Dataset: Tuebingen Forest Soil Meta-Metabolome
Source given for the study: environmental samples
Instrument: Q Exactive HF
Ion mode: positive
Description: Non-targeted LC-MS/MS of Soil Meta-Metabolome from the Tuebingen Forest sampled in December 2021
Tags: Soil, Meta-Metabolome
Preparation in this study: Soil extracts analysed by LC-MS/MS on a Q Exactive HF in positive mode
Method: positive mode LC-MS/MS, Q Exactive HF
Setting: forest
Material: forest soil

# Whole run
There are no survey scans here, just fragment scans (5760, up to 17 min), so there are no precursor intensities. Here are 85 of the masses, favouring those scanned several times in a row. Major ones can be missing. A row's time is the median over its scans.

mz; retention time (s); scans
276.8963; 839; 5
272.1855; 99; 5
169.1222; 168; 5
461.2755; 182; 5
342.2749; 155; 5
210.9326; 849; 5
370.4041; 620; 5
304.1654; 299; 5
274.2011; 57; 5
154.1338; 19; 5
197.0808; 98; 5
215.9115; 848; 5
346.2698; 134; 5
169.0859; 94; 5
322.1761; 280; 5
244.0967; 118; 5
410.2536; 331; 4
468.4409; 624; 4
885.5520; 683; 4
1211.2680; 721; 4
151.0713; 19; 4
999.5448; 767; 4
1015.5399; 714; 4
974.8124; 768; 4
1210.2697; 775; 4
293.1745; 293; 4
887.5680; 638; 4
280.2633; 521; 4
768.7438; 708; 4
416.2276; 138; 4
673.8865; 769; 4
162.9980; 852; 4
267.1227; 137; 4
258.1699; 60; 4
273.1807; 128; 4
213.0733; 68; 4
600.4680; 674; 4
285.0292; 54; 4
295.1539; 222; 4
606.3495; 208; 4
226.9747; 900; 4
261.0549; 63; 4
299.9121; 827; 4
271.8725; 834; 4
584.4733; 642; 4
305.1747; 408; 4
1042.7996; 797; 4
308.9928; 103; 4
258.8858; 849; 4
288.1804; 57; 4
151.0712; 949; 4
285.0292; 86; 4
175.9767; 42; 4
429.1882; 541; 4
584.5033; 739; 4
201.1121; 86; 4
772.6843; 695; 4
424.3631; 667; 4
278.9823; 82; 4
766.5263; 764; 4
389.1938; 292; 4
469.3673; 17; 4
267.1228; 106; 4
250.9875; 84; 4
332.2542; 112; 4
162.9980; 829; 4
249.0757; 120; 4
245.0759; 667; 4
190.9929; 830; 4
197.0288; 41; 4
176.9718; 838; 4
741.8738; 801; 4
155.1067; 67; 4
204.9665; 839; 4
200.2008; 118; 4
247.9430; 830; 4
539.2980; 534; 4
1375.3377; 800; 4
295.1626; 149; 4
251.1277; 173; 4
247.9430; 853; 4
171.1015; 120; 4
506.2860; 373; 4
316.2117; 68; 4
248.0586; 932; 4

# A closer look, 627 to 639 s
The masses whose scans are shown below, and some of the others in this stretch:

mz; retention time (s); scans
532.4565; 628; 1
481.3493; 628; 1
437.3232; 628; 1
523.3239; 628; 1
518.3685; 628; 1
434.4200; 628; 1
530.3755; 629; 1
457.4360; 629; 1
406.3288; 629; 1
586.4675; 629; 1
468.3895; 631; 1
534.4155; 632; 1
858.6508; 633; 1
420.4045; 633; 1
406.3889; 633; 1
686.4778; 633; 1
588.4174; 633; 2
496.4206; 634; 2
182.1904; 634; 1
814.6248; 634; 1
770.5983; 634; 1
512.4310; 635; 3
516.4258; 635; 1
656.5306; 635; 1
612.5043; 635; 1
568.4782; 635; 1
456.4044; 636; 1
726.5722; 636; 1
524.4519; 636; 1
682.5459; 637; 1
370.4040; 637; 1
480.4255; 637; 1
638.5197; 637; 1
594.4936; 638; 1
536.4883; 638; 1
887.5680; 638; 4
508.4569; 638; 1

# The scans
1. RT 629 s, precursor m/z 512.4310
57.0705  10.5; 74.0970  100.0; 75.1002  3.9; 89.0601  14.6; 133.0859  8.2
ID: Ion formula probably C30H58NO5+. This ion alone may not settle the call. (p = 0.78).
Annotated peaks:
57.0705 C4H9+
74.0970 C4H12N+

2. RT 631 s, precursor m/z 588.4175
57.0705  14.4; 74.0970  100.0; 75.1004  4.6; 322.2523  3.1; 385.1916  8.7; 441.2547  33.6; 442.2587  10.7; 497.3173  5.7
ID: Low-mass fragments fit 74.0970 C4H12N+, 57.0705 C4H9+. No confident formula. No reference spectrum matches.

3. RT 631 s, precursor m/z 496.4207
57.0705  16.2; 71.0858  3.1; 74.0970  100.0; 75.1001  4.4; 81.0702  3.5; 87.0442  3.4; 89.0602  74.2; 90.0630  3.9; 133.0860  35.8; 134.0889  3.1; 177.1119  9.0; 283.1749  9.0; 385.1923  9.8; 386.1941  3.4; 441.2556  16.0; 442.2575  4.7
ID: The ion is C26H58NO7+. (p = 0.96).
Annotated peaks:
57.0705 C4H9+
283.1749 C12H27O7+

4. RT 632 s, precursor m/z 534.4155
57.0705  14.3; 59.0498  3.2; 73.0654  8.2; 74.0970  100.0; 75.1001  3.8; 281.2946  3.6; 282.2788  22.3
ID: Tentative formulas, best first: C32H56NO5+ 0.63. If C32H56NO5+: peaks explained: 282.2788 C18H36NO+, 74.0970 C4H12N+, 73.0654 C4H9O+, 57.0705 C4H9+. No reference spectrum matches.

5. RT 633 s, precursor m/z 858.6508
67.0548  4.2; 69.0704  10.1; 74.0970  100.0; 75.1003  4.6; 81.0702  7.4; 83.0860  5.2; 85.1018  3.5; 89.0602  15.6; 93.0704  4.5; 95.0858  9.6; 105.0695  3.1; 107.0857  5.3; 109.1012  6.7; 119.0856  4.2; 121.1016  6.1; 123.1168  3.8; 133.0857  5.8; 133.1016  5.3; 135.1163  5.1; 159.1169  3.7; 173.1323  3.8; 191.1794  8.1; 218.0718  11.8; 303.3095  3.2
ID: Ion formula probably C44H92NO14+. This scan alone may not settle the call. (p = 0.88).
Annotated peaks:
67.0548 C5H7+
69.0704 C5H9+
81.0702 C6H9+
83.0860 C6H11+
89.0602 C4H9O2+
93.0704 C7H9+
95.0858 C7H11+
107.0857 C8H11+
109.1012 C8H13+
119.0856 C9H11+
135.1163 C10H15+
191.1794 C14H23+

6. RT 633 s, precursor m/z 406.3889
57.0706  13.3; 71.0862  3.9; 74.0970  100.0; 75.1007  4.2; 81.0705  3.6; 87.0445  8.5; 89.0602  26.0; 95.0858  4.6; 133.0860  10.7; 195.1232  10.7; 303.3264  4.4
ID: Ion formula probably C23H52NO4+. (p = 0.78).
Annotated peaks:
57.0706 C4H9+
87.0445 C4H7O2+
95.0858 C7H11+

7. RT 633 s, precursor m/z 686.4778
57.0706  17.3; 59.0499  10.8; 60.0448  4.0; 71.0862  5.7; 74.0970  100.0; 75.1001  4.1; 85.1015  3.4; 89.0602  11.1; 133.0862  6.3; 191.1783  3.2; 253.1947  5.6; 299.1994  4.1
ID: Low-mass fragments fit 89.0602 C4H9O2+, 74.0970 C4H12N+. No confident formula. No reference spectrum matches.

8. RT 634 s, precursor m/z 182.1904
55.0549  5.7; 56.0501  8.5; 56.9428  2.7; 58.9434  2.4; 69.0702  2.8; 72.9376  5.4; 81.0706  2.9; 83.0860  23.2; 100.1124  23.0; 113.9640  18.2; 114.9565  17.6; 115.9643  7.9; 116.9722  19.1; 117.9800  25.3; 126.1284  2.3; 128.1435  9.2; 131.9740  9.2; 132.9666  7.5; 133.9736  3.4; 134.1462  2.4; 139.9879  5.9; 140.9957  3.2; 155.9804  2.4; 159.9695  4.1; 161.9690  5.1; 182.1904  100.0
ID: Ion formula probably C12H24N+.

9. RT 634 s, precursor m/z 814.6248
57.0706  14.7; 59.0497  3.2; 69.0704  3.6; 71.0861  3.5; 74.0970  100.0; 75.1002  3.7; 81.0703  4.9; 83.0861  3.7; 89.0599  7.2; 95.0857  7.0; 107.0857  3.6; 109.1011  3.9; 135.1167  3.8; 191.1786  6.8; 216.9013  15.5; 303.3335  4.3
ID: The ion is C42H88NO13+. (p = 0.94). Likely class: Organooxygen compounds. This scan alone may not settle the call.
Annotated peaks:
57.0706 C4H9+
81.0703 C6H9+
89.0599 C4H9O2+
95.0857 C7H11+

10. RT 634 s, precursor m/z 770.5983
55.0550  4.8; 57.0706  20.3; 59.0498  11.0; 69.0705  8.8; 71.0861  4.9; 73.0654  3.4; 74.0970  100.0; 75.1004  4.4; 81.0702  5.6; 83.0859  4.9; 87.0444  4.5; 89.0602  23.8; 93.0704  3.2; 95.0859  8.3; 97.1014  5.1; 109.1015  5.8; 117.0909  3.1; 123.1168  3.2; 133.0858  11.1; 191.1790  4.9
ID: The ion is C40H84NO12+. This scan alone may not settle the call. (p = 0.97).
Annotated peaks:
55.0550 C4H7+
57.0706 C4H9+
59.0498 C3H7O+
69.0705 C5H9+
71.0861 C5H11+
81.0702 C6H9+
83.0859 C6H11+
87.0444 C4H7O2+
89.0602 C4H9O2+
95.0859 C7H11+
97.1014 C7H13+
109.1015 C8H13+
191.1790 C14H23+

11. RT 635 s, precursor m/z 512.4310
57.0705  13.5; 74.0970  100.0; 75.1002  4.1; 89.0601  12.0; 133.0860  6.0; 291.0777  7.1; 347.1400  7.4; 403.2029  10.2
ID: Ion formula probably C30H58NO5+. This ion alone may not settle the call. (p = 0.71).
Annotated peaks:
57.0705 C4H9+
74.0970 C4H12N+

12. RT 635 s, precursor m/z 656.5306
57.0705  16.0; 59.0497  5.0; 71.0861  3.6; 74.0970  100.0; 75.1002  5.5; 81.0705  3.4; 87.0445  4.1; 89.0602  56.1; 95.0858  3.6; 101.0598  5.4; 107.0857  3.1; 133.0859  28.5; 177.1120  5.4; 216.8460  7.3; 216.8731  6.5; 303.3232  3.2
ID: The ion is C34H74NO10+. (p = 0.97). Likely class: Organooxygen compounds. This scan alone may not settle the call.
Annotated peaks:
57.0705 C4H9+
59.0497 C3H7O+
87.0445 C4H7O2+
101.0598 C5H9O2+

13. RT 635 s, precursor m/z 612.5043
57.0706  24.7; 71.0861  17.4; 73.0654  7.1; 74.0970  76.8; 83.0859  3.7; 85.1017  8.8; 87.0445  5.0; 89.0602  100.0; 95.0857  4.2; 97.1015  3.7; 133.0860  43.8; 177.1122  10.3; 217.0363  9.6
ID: Ion formula probably C32H70NO9+. (p = 0.85). Likely class: Organooxygen compounds.
Annotated peaks:
57.0706 C4H9+
71.0861 C5H11+
73.0654 C4H9O+
85.1017 C6H13+
87.0445 C4H7O2+
95.0857 C7H11+

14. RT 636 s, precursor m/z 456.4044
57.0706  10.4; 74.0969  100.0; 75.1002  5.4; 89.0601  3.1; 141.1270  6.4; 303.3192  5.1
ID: Ion formula probably C27H54NO4+. (p = 0.84).
Annotated peaks:
57.0706 C4H9+
141.1270 C9H17O+

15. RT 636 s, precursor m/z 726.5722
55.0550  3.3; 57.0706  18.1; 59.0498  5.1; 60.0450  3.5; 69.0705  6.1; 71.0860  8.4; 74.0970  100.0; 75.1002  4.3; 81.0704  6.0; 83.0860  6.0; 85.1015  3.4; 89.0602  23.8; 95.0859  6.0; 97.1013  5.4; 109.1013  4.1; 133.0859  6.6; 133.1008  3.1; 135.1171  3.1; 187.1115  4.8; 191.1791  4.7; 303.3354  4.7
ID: Ion formula probably C38H80NO11+. (p = 0.82).
Annotated peaks:
57.0706 C4H9+
59.0498 C3H7O+
69.0705 C5H9+
71.0860 C5H11+
81.0704 C6H9+
83.0860 C6H11+
95.0859 C7H11+
97.1013 C7H13+
109.1013 C8H13+
187.1115 C13H15O+
191.1791 C14H23+

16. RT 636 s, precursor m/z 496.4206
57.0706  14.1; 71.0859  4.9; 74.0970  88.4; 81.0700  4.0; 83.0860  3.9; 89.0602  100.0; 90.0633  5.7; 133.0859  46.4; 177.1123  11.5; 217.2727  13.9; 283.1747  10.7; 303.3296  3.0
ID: The ion is C26H58NO7+. (p = 0.96). Likely class: Organooxygen compounds.
Annotated peaks:
57.0706 C4H9+
71.0859 C5H11+
81.0700 C6H9+

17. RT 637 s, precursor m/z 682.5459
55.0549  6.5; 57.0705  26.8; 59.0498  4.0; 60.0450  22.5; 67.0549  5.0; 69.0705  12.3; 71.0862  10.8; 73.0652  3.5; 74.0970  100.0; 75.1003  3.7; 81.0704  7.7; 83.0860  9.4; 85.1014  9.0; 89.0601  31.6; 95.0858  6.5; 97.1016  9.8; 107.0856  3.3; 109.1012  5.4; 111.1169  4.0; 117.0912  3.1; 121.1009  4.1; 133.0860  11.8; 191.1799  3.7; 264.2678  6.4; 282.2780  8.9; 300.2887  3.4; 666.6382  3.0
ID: Ion formula probably C36H76NO10+. This ion alone may not settle the call. (p = 0.89).
Annotated peaks:
55.0549 C4H7+
57.0705 C4H9+
59.0498 C3H7O+
60.0450 C2H6NO+
67.0549 C5H7+
69.0705 C5H9+
71.0862 C5H11+
74.0970 C4H12N+
81.0704 C6H9+
83.0860 C6H11+
85.1014 C6H13+
95.0858 C7H11+
97.1016 C7H13+
109.1012 C8H13+

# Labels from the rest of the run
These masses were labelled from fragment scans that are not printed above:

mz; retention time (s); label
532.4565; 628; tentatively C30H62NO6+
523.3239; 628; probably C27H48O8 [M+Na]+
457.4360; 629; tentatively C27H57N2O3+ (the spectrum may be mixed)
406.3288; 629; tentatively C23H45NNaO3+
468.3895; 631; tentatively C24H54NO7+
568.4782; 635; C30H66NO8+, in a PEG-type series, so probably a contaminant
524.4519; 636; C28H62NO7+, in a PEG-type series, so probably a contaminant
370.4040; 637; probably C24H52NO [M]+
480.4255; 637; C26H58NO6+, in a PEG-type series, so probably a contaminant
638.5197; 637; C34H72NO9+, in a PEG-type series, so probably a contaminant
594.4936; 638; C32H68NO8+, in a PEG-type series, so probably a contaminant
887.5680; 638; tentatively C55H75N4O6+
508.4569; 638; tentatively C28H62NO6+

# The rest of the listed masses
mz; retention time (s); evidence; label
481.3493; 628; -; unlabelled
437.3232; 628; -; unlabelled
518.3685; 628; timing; probably [M+NH4]+ of the molecule that gives 523.3239 (C27H48O8)
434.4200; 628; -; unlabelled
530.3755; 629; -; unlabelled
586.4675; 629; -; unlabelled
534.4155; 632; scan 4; unlabelled
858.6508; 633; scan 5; tentatively C44H92NO14+
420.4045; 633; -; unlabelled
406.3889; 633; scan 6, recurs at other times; tentatively C23H52NO4+ (perhaps background, or a peak's tail)
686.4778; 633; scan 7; unlabelled
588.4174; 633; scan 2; unlabelled
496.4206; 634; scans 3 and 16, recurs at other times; C26H58NO7+ (perhaps background, or a peak's tail)
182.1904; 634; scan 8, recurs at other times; tentatively C12H24N+ (perhaps background, or a peak's tail)
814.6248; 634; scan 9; probably C42H88NO13+
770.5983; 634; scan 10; probably C40H84NO12+
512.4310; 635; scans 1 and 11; tentatively C30H58NO5+
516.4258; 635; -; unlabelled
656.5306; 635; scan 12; probably C34H74NO10+, in a PEG-type series, so probably a contaminant
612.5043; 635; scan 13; tentatively C32H70NO9+, in a PEG-type series, so probably a contaminant
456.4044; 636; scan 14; tentatively C27H54NO4+
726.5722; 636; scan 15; tentatively C38H80NO11+
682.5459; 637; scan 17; tentatively C36H76NO10+, in a PEG-type series, so probably a contaminant
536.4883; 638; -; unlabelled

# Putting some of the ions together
- At 628 s, 2 masses probably come from one molecule, C27H48O8: 523.3239 [M+Na]+ and 518.3685 [M+NH4]+.